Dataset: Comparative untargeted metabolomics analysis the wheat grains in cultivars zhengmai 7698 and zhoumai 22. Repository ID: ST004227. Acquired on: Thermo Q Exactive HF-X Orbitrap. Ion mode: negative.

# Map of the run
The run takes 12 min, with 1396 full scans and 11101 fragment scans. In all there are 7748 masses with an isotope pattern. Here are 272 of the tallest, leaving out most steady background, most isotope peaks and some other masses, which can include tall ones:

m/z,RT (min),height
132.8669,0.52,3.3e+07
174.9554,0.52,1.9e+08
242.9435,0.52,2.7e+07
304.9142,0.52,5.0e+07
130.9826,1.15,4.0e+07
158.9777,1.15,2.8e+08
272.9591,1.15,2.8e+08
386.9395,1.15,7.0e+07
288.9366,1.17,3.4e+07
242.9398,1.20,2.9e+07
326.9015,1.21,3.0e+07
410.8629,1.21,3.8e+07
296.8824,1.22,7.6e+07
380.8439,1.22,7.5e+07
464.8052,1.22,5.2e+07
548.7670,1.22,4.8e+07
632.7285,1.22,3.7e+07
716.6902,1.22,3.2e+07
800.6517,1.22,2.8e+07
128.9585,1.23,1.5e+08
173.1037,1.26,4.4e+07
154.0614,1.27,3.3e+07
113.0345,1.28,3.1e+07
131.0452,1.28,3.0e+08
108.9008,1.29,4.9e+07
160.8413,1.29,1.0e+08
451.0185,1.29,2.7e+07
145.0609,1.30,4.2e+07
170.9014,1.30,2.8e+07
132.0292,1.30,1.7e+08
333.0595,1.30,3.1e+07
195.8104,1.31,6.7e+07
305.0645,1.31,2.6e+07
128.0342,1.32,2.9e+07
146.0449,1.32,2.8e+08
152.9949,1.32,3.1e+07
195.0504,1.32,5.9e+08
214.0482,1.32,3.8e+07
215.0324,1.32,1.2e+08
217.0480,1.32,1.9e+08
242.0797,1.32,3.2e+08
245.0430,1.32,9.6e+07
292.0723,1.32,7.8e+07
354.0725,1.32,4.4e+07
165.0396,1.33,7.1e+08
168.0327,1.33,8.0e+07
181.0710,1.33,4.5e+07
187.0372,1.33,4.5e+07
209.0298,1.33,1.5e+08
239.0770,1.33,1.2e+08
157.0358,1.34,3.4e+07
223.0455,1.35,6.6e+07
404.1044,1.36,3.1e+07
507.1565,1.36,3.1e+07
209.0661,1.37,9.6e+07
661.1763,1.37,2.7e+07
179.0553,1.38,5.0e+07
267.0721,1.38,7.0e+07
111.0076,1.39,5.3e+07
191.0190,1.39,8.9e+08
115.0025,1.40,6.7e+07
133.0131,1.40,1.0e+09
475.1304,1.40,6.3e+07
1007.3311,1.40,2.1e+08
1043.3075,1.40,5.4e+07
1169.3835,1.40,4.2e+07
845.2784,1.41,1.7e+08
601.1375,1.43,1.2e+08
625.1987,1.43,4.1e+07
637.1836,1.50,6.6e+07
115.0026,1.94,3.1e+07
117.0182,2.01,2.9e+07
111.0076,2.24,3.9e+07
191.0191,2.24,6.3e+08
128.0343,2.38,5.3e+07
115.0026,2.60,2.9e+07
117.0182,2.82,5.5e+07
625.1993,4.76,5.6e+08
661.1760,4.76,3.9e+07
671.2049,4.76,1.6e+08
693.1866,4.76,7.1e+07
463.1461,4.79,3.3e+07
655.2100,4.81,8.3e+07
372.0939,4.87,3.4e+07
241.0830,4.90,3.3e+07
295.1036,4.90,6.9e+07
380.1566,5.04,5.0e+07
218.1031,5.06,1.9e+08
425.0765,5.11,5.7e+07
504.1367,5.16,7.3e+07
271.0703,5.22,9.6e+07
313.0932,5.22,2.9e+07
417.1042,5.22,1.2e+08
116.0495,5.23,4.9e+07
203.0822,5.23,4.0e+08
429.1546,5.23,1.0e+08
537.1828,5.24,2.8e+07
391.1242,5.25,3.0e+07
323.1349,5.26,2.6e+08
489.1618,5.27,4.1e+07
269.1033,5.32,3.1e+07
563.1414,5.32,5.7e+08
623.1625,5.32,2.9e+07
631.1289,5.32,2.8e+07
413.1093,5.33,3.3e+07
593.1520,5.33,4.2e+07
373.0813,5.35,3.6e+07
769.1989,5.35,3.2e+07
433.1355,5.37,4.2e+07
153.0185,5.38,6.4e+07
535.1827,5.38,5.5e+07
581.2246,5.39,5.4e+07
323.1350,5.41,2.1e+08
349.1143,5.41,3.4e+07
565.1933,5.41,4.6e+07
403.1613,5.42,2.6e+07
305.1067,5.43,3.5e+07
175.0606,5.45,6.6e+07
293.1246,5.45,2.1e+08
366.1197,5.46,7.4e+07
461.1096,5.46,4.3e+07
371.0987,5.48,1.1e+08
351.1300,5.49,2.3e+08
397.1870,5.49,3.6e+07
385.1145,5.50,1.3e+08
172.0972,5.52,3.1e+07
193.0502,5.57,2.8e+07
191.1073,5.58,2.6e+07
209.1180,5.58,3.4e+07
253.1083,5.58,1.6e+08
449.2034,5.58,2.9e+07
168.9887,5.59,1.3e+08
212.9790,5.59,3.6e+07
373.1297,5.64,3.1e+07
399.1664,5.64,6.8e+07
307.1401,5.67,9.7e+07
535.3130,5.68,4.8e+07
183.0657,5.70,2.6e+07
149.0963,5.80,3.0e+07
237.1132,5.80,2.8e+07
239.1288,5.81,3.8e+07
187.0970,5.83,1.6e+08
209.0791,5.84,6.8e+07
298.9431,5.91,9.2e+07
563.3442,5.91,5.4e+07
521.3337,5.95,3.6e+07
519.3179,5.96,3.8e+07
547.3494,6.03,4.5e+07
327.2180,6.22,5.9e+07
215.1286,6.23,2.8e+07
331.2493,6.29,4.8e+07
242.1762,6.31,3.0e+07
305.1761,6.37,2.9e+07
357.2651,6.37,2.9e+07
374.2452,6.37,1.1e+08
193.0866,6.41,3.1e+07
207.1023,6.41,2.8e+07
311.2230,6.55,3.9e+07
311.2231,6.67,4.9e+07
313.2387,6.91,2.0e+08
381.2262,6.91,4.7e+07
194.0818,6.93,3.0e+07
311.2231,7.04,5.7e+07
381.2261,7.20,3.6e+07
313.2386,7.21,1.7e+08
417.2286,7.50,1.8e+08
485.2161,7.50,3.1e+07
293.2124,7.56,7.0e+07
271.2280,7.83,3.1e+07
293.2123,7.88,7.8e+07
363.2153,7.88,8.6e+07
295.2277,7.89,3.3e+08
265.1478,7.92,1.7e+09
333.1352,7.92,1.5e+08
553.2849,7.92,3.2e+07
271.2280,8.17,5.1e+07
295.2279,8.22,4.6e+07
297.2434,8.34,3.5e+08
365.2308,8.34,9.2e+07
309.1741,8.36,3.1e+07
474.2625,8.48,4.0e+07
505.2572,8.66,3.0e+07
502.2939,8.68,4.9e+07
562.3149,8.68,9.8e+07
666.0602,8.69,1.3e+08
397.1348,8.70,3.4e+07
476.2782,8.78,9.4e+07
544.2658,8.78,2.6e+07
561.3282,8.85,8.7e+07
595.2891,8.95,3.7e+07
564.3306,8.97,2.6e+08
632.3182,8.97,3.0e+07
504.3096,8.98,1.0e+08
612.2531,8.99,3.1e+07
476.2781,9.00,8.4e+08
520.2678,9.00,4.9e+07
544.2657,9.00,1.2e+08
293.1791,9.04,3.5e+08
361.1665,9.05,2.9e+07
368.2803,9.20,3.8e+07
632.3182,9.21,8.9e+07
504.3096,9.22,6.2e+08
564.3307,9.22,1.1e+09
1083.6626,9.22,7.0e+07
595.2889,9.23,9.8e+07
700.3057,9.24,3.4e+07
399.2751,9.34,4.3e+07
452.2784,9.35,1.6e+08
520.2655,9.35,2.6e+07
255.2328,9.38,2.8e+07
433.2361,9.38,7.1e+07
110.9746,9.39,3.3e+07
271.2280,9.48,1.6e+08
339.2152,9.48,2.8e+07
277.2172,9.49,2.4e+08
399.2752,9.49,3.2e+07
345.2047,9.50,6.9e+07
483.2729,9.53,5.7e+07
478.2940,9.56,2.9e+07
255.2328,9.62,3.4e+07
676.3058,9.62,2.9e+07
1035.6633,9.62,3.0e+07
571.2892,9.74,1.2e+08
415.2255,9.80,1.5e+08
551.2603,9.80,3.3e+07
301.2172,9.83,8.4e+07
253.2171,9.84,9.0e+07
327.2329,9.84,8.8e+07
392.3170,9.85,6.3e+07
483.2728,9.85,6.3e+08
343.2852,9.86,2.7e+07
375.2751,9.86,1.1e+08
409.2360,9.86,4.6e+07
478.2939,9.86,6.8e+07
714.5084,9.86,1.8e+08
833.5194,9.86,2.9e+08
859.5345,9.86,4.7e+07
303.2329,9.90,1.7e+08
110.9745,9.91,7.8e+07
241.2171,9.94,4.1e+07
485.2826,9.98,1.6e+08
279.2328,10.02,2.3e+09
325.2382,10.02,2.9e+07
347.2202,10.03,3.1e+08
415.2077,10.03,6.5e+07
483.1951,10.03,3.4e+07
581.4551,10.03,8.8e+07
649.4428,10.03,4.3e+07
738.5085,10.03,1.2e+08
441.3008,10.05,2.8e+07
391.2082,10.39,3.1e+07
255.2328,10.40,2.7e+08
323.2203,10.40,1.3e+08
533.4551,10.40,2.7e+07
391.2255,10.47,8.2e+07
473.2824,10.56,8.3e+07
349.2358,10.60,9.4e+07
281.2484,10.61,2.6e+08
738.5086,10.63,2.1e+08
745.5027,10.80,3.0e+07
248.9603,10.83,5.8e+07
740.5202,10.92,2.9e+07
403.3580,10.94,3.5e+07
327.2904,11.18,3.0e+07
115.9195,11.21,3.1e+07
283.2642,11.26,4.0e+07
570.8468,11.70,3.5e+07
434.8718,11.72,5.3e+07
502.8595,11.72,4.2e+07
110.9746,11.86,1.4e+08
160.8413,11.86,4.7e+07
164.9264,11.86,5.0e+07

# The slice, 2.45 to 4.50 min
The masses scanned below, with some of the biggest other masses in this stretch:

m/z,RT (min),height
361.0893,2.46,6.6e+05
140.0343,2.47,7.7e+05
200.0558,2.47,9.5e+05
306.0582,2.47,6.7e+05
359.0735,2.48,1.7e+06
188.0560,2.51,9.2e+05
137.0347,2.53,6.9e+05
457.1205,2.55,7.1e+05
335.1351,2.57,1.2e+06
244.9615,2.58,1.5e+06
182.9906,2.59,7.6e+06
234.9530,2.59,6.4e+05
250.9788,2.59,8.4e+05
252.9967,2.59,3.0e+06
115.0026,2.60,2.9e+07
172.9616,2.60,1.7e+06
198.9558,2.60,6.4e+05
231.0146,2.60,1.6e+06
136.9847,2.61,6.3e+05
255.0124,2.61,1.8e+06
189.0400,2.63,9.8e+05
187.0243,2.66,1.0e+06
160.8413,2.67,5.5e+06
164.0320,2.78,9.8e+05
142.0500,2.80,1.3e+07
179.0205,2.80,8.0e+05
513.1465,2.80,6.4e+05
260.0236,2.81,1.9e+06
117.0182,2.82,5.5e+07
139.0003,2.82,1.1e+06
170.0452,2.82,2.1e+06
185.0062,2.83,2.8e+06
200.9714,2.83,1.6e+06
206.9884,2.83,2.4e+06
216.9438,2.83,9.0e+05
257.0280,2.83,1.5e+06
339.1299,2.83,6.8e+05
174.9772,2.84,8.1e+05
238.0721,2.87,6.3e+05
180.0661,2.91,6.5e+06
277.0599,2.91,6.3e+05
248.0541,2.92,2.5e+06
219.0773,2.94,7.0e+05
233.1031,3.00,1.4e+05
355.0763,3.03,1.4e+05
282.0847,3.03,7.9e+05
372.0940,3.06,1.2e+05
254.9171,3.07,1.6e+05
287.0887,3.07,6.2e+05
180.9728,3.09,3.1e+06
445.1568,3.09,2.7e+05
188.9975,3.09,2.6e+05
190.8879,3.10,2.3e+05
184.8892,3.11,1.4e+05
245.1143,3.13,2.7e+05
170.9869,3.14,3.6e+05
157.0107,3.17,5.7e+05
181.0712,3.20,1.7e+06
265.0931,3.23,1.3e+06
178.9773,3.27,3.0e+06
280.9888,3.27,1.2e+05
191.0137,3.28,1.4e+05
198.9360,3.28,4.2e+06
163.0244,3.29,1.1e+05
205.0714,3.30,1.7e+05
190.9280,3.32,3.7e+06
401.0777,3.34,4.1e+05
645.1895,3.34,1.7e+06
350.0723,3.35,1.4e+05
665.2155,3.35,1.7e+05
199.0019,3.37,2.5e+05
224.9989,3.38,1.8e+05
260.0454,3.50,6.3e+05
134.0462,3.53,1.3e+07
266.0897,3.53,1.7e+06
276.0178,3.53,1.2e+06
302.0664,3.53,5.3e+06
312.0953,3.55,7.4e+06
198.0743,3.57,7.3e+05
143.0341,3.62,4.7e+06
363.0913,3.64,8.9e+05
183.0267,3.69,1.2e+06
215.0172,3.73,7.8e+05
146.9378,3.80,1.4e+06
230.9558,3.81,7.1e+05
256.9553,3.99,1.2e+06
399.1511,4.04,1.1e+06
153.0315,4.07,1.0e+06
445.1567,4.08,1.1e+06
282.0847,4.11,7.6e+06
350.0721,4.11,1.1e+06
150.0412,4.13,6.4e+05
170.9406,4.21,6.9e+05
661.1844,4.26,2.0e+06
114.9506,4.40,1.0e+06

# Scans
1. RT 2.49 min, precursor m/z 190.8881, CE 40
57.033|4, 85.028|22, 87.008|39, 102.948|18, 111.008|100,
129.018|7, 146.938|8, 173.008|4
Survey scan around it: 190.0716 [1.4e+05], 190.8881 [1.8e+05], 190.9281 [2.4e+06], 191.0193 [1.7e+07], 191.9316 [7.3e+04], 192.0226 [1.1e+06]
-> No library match. No confident formula. The spectrum may be mixed.

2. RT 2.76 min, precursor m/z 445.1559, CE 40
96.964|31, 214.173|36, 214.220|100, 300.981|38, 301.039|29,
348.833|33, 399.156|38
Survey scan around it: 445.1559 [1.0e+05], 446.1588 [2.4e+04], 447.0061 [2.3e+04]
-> Ion formula probably C16H29O14-. Another ion of the same compound would help confirm this. Much of the strong signal is not assigned to this ion.

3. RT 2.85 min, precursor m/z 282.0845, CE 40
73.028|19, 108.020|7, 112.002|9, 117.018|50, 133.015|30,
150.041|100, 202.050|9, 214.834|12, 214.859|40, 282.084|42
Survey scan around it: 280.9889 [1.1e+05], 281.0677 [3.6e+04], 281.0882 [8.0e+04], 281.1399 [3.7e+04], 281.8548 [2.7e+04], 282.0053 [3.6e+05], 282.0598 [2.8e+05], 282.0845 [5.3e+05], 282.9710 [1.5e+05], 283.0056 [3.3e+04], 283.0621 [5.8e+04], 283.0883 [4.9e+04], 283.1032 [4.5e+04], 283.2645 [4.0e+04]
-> Tentatively Guanosine, Nc1nc2c(ncn2C2OC(CO)C(O)C2O)c(=O)[nH]1 or a related isomer (C10H13N5O5, [M-H]-). Estimated probability 0.60. Class: Purine nucleosides. The spectrum may be mixed.
Ranked candidates for C10H13N5O5 [M-H]-: Guanosine, Nc1nc2c(ncn2C2OC(CO)C(O)C2O)c(=O)[nH]1, p=0.20 | Crotonoside, Nc1nc(O)nc2c1ncn2C1OC(CO)C(O)C1O, p=0.03 | other, p=0.77
Fragment ions: m/z 73.028 C3H5O2- | m/z 108.020 C4H2N3O- (C6H10N2O4 lost) | m/z 117.018 C4H5O4- (C6H7N5O lost) | m/z 150.041 C5H4N5O- (C5H8O4 lost) | m/z 282.084 precursor

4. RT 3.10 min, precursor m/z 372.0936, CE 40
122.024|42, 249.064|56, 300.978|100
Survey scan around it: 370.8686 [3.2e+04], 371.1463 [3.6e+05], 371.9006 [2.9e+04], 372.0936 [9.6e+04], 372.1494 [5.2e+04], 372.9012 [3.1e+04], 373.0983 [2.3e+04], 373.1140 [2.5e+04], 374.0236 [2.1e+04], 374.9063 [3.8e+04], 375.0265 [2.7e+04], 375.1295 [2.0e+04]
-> Ion formula probably C15H18NO10-. This spectrum alone may not be enough to confirm it.

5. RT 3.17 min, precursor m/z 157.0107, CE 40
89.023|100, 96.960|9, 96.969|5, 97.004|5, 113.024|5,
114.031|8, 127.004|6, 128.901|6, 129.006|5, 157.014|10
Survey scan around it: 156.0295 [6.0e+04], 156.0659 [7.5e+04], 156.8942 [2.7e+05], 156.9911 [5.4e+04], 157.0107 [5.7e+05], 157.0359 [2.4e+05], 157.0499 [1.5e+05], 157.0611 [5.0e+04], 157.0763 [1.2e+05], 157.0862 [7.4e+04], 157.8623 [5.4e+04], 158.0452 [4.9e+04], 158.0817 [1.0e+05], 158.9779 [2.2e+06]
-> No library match. No confident formula. The spectrum may be mixed.

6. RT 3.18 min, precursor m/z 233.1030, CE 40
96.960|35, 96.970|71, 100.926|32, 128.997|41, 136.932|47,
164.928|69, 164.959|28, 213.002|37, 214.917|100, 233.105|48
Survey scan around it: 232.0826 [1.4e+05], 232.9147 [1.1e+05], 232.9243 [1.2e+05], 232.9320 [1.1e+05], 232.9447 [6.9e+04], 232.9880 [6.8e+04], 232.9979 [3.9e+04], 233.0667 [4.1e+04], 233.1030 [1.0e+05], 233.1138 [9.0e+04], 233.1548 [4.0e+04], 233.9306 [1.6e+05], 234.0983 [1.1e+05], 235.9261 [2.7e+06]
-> Likely inorganic or metal-containing ion. Estimated probability 0.80. The spectrum may be mixed.

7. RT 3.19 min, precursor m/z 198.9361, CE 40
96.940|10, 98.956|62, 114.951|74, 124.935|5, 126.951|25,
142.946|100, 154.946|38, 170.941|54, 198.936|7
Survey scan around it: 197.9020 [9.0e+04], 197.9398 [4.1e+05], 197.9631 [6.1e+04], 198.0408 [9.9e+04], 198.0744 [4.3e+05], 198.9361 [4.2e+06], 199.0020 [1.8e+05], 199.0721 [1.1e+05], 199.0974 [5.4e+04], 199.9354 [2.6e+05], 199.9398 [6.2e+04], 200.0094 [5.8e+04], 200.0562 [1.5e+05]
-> Likely inorganic or metal-containing ion. Estimated probability 0.80.

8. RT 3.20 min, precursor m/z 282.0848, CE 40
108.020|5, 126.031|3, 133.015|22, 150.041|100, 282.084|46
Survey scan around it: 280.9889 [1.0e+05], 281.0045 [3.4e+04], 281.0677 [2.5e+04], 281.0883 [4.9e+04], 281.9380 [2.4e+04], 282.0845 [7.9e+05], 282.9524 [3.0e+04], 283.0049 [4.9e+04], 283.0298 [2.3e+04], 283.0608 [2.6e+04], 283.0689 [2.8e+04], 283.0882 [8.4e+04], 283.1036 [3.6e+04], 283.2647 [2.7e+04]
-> [M-H]- of C10H13N5O5, probably Guanosine, Nc1nc2c(ncn2C2OC(CO)C(O)C2O)c(=O)[nH]1. Estimated probability 0.83. Class: Purine nucleosides.
Ranked candidates for C10H13N5O5 [M-H]-: Guanosine, Nc1nc2c(ncn2C2OC(CO)C(O)C2O)c(=O)[nH]1, p=0.83 | other, p=0.17
Fragment ions: m/z 108.020 C4H2N3O- (C6H10N2O4 lost) | m/z 150.041 C5H4N5O- (C5H8O4 lost) | m/z 282.084 precursor

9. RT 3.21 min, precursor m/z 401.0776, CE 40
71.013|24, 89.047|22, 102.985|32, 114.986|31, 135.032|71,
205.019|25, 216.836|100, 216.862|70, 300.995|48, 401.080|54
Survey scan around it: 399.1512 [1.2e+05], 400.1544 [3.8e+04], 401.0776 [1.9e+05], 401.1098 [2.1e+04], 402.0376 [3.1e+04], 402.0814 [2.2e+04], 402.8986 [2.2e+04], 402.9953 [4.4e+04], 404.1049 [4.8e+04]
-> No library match. No confident formula.

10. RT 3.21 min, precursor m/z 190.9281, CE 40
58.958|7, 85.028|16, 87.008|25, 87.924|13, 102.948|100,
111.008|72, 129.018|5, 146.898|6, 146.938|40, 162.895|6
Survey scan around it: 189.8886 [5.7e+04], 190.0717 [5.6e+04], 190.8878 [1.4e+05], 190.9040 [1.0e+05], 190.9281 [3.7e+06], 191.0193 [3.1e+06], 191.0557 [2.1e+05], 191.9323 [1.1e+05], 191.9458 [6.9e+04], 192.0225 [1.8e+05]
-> Likely inorganic or metal-containing ion. Estimated probability 0.80. The spectrum may be mixed.

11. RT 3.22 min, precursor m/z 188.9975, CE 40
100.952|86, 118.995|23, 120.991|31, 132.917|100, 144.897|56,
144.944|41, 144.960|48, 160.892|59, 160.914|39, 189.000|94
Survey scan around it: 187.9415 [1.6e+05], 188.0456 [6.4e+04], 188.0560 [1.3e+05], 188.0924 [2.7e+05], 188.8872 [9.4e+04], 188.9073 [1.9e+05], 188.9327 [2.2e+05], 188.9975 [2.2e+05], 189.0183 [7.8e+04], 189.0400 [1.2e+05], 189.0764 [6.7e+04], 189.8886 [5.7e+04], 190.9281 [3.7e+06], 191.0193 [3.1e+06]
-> Likely inorganic or metal-containing ion. Estimated probability 0.80. The spectrum may be mixed.

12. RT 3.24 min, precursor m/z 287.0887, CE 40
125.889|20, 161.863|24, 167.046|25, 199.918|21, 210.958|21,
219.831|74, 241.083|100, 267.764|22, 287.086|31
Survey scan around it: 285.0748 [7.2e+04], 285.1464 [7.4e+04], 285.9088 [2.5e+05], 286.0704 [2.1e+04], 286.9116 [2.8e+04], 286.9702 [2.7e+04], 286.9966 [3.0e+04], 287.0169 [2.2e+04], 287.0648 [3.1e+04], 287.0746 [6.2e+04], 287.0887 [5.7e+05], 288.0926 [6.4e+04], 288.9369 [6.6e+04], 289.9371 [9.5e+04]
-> Ion formula probably C11H15N2O7-. Much of the strong signal is not assigned to this ion.

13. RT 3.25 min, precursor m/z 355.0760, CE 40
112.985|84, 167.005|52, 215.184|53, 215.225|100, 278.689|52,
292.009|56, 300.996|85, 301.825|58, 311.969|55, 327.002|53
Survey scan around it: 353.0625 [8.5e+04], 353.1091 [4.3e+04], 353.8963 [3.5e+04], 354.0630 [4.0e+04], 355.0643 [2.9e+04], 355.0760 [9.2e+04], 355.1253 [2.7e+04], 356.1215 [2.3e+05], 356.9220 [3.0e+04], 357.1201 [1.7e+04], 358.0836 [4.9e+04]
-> Ion formula probably C12H16N2NaO9-. Another ion of the same compound would help confirm this. Much of the strong signal is not assigned to this ion.

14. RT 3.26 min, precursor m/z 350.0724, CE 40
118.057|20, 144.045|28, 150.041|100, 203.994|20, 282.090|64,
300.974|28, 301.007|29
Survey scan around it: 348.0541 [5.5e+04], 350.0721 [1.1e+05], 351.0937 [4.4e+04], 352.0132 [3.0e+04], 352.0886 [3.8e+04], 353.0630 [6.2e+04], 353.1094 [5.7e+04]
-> Ion formula probably C11H13N5NaO7-. Another ion of the same compound would help confirm this.

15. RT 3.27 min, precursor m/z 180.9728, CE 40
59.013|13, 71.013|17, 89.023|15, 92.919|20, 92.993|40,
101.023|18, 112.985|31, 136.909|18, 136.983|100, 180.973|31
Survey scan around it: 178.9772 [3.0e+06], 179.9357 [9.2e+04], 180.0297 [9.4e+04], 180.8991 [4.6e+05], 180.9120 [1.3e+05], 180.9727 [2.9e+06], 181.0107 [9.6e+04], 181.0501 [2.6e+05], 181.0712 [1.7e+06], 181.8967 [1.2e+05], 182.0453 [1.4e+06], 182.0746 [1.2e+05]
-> Likely inorganic or metal-containing ion. Estimated probability 0.80. The spectrum may be mixed.

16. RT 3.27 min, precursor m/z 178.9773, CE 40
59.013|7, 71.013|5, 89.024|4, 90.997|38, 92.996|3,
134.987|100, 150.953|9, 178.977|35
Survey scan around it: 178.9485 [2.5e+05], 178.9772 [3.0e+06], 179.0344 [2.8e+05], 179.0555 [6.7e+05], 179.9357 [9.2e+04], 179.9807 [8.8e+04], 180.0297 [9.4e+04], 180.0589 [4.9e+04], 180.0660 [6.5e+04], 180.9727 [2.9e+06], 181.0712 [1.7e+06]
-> Likely inorganic or metal-containing ion. This scan alone may not settle the call. Estimated probability 0.78.

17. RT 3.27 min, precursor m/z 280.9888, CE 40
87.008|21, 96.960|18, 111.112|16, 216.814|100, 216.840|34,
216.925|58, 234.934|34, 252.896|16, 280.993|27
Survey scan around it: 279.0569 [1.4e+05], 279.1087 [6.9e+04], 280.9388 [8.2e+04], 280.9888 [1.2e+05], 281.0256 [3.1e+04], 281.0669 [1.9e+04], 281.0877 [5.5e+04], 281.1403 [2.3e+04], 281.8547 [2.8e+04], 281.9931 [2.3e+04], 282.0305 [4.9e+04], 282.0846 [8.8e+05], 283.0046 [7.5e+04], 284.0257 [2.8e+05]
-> Likely inorganic or metal-containing ion. Estimated probability 0.65. The spectrum may be mixed.

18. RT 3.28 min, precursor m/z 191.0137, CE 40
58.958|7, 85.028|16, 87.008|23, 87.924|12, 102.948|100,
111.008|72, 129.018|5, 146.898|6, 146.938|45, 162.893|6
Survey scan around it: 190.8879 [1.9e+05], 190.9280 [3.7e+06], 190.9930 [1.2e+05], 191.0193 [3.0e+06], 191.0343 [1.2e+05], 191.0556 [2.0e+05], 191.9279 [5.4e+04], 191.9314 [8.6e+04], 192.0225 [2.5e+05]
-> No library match. No confident formula. The spectrum may be mixed.

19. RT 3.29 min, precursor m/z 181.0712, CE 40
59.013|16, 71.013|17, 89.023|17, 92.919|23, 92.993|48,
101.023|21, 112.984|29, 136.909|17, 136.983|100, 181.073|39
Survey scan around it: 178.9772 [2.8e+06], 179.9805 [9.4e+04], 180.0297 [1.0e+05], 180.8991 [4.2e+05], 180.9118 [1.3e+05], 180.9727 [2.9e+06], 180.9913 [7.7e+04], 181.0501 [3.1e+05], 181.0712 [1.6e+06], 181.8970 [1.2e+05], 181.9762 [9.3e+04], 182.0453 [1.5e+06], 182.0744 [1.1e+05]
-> Composition C6H13O6-; not identified further. This scan alone may not settle the call. Much of the strong signal is not assigned to this ion. The spectrum may be mixed.

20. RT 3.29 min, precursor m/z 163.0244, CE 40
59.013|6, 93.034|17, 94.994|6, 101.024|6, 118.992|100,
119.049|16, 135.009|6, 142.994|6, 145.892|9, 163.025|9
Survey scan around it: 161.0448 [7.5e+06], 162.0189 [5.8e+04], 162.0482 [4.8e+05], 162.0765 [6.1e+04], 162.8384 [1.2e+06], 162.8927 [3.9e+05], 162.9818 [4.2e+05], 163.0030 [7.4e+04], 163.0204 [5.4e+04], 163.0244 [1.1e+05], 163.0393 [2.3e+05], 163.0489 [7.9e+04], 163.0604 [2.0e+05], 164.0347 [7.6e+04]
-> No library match. No confident formula. The spectrum may be mixed.

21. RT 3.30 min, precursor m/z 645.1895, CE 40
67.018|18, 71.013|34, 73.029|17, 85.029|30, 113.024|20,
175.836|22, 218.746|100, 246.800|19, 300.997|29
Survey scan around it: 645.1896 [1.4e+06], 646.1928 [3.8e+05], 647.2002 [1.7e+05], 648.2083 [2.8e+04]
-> Ion formula probably C24H37O20-. Estimated probability 0.51.
Ranked candidates for C24H38O20 [M-H]-: beta-Delta(4)-GlcpA-(1->4)-Glcp-(1->4)-Rhap-(1->3)-Glcp, CC1OC(OC2C(O)C(O)OC(CO)C2O)C(O)C(O)C1OC1OC(CO)C(OC2OC(C(=O)O)=CC(O)C2O)C(O)C1O, p=0.34 | COC1C(CO)OC(OC2C(OC3OC(COC4OC(C(=O)O)C(O)C(O)C4O)C(O)C(O)C3O)COC3OC32)C(O)C1O, p=0.04 | other, p=0.62
Fragment ions: m/z 67.018 C4H3O- | m/z 71.013 C3H3O2- | m/z 73.029 C3H5O2- | m/z 85.029 C4H5O2- | m/z 113.024 C5H5O3-

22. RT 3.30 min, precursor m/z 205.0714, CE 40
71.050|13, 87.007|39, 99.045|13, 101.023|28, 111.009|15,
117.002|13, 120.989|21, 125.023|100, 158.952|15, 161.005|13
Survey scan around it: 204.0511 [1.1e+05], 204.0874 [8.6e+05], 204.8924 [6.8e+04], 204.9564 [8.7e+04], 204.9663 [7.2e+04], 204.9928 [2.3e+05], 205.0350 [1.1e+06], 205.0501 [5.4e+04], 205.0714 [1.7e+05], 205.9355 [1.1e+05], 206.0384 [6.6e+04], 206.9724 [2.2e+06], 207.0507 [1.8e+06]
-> Ion formula probably C8H13O6-. Estimated probability 0.60. The spectrum may be mixed.
Fragment ions: m/z 71.050 C4H7O- (C4H6O5 lost) | m/z 87.007 C3H3O3- (C5H10O3 lost) | m/z 99.045 C5H7O2- (C3H6O4 lost) | m/z 101.023 C4H5O3- (C4H8O3 lost) | m/z 111.009 C5H3O3- | m/z 125.023 C6H5O3-

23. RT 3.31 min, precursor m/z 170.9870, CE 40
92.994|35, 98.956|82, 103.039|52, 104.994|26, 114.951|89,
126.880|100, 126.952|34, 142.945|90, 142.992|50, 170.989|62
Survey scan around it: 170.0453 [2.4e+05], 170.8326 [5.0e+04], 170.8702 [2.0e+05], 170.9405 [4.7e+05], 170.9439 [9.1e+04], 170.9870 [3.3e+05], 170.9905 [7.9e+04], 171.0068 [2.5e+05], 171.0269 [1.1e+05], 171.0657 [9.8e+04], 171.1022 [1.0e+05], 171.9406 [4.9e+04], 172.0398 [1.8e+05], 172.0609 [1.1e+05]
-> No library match. No confident formula. Mass differences fit CO to 142.992. The spectrum may be mixed.

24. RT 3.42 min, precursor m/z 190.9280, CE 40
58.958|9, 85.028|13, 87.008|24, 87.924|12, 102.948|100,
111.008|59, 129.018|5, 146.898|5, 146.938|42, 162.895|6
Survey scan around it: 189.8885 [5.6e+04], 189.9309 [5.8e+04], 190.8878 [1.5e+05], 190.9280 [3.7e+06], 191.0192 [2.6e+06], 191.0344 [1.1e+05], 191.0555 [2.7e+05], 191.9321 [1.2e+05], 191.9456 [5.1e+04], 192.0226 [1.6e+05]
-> Likely inorganic or metal-containing ion. Estimated probability 0.80. The spectrum may be mixed.

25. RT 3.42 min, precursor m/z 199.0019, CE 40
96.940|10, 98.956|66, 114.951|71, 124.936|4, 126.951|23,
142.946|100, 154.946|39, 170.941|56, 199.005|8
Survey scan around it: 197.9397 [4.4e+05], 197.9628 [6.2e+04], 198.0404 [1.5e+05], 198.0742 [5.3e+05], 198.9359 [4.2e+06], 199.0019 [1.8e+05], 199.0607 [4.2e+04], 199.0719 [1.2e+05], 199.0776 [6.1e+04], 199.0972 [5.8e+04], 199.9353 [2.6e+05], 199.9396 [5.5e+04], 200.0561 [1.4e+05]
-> Likely inorganic or metal-containing ion. Estimated probability 0.80. The spectrum may be mixed.

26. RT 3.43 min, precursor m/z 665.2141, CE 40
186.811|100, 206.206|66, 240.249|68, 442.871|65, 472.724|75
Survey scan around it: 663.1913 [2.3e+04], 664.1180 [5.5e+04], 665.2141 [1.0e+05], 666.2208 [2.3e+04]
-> Ion formula probably C24H41O21-. Much of the strong signal is not assigned to this ion.

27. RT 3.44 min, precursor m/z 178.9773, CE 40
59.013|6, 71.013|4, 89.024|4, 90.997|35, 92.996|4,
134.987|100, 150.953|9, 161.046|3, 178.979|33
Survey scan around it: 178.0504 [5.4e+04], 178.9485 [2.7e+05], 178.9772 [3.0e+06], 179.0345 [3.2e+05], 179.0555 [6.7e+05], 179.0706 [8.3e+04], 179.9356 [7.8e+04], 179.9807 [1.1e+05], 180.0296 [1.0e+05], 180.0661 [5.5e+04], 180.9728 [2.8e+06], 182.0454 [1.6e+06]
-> Likely inorganic or metal-containing ion. This scan alone may not settle the call. Estimated probability 0.78.

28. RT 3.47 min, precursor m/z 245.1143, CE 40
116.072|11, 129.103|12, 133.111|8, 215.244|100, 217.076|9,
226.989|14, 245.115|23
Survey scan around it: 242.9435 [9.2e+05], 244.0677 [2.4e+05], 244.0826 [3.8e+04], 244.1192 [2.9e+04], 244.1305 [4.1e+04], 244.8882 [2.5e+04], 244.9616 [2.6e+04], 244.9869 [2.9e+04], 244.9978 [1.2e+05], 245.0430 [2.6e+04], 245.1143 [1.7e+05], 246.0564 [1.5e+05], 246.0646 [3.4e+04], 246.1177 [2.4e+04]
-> Ion formula probably C10H17N2O5-. This scan alone may not settle the call. Much of the strong signal is not assigned to this ion. The spectrum may be mixed.

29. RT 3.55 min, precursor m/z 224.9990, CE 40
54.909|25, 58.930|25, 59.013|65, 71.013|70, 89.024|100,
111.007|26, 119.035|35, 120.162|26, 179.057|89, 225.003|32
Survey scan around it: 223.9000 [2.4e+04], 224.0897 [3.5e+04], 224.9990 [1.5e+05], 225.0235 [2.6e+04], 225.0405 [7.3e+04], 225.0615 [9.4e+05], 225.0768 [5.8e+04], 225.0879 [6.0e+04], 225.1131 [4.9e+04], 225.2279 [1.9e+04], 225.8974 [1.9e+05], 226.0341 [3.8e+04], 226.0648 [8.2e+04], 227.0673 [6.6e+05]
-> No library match. No confident formula. The spectrum may be mixed.

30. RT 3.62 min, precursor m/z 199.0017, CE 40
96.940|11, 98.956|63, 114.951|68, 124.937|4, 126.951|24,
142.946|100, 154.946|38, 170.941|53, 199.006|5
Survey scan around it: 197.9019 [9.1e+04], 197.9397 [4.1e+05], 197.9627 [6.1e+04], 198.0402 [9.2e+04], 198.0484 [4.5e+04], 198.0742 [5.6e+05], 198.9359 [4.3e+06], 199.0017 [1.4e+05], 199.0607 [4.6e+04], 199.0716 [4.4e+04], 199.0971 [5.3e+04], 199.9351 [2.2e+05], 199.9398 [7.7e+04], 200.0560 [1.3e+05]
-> Likely inorganic or metal-containing ion. Estimated probability 0.80. The spectrum may be mixed.

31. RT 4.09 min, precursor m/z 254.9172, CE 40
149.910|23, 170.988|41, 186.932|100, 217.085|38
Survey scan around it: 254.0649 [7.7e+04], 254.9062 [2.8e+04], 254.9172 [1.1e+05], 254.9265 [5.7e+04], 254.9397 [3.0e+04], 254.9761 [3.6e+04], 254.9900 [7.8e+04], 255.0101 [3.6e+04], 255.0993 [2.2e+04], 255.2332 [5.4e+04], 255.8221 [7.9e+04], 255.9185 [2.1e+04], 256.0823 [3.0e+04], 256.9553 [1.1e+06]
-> Likely inorganic or metal-containing ion. This scan alone may not settle the call. Estimated probability 0.78. The spectrum may be mixed.

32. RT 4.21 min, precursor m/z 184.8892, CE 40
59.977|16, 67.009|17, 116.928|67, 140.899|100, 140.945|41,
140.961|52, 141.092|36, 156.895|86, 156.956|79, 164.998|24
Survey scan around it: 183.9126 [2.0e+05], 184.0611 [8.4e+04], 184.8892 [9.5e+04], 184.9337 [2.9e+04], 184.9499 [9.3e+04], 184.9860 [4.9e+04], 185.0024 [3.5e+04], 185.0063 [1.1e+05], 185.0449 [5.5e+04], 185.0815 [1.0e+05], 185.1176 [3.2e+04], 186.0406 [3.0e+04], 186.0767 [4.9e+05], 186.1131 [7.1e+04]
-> Likely inorganic or metal-containing ion. Estimated probability 0.80. The spectrum may be mixed.

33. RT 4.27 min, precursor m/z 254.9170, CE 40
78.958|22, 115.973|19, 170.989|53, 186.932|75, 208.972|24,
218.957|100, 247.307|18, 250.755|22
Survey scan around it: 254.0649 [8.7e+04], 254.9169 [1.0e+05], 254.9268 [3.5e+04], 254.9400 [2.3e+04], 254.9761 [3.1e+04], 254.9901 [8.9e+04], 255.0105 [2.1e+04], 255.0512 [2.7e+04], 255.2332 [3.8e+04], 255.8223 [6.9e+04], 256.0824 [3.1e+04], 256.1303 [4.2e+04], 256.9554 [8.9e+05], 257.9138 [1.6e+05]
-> Likely inorganic or metal-containing ion. Estimated probability 0.65. The spectrum may be mixed.

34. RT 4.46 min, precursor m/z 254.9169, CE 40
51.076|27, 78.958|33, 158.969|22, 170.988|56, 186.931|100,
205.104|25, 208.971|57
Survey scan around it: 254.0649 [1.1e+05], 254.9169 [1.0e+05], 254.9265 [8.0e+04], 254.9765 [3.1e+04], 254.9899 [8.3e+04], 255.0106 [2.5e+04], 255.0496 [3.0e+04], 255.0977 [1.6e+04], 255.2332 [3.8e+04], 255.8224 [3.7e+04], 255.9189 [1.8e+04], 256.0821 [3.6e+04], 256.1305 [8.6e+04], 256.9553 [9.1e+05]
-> Likely inorganic or metal-containing ion. Estimated probability 0.80. The spectrum may be mixed.

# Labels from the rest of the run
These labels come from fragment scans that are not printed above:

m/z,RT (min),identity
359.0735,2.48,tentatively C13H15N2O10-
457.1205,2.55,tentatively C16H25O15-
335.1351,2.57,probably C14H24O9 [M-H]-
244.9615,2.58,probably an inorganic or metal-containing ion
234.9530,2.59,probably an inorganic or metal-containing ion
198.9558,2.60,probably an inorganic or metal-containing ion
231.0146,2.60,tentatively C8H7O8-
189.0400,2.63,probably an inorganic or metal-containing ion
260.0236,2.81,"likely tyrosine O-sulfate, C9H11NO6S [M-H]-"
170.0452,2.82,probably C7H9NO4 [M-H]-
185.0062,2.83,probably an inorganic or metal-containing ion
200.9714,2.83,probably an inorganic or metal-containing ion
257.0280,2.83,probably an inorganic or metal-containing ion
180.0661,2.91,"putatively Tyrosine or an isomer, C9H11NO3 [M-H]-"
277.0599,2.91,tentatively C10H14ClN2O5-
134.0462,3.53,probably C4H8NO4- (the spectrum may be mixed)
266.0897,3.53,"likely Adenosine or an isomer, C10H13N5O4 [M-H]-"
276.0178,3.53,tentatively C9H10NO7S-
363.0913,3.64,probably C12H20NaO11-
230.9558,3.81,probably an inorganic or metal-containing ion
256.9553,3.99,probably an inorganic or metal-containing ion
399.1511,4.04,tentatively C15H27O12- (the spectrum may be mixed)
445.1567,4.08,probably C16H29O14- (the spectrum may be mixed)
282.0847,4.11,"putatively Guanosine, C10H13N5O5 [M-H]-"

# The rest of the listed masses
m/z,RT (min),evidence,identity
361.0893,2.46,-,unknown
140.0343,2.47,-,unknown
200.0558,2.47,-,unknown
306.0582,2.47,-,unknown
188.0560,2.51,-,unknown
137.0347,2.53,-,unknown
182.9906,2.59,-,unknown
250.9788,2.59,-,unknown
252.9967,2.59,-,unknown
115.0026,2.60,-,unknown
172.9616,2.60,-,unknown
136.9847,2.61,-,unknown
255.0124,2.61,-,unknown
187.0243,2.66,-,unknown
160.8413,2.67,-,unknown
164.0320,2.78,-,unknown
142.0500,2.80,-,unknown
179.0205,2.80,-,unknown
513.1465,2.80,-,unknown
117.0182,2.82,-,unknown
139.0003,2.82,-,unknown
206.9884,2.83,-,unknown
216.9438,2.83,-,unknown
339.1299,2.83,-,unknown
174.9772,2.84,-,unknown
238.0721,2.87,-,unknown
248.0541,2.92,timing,probably [M-H+HCOONa]- of the molecule that gives 180.0661 (putatively Tyrosine or an isomer)
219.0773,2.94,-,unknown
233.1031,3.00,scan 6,probably an inorganic or metal-containing ion
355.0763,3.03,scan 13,tentatively C12H16N2NaO9- (the spectrum may be mixed)
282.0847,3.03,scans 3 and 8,"likely Guanosine, C10H13N5O5 [M-H]-"
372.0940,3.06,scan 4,tentatively C15H18NO10-
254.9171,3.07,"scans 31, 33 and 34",probably an inorganic or metal-containing ion
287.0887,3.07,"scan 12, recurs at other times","tentatively C11H15N2O7- (the spectrum may be mixed) (perhaps background, or a peak's tail)"
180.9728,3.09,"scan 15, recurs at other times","probably an inorganic or metal-containing ion (perhaps background, or a peak's tail)"
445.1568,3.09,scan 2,tentatively C16H29O14- (the spectrum may be mixed)
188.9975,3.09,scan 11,probably an inorganic or metal-containing ion
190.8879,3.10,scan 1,unknown
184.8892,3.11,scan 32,probably an inorganic or metal-containing ion
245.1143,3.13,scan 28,tentatively C10H17N2O5- (the spectrum may be mixed)
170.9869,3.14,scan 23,unknown
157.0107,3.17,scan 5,unknown
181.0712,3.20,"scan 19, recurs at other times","probably C6H13O6- (the spectrum may be mixed) (perhaps background, or a peak's tail)"
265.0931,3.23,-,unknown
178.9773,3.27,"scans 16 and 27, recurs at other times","probably an inorganic or metal-containing ion (perhaps background, or a peak's tail)"
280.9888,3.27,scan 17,probably an inorganic or metal-containing ion
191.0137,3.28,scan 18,unknown
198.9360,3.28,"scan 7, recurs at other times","probably an inorganic or metal-containing ion (perhaps background, or a peak's tail)"
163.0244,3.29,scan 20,unknown
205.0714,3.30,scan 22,tentatively C8H13O6- (the spectrum may be mixed)
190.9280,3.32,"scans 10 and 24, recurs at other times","probably an inorganic or metal-containing ion (perhaps background, or a peak's tail)"
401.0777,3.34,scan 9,unknown
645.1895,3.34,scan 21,tentatively C24H37O20-
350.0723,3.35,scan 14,tentatively C11H13N5NaO7-
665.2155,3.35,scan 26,tentatively C24H41O21- (the spectrum may be mixed)
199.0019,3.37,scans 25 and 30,probably an inorganic or metal-containing ion
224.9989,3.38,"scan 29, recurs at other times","unknown (perhaps background, or a peak's tail)"
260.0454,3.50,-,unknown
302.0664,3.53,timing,probably [M+Cl]- of the molecule that gives 266.0897 (likely Adenosine or an isomer)
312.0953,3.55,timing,probably [M+HCOO]- of the molecule that gives 266.0897 (likely Adenosine or an isomer)
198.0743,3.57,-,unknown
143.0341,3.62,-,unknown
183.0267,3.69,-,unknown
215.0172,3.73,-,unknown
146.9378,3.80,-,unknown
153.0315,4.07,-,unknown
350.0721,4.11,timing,probably [M-H+HCOONa]- of the molecule that gives 282.0847 (putatively Guanosine)
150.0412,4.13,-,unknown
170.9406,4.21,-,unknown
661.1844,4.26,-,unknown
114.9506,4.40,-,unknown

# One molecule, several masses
- At 2.91 min, 2 masses probably come from one molecule, putatively Tyrosine or an isomer (C9H11NO3): 180.0661 [M-H]- and 248.0541 [M-H+HCOONa]-.
- At 3.53 min, 3 masses probably come from one molecule, likely Adenosine or an isomer (C10H13N5O4): 266.0897 [M-H]-, 312.0953 [M+HCOO]- and 302.0664 [M+Cl]-.
- At 4.11 min, 2 masses probably come from one molecule, putatively Guanosine (C10H13N5O5): 282.0847 [M-H]- and 350.0721 [M-H+HCOONa]-.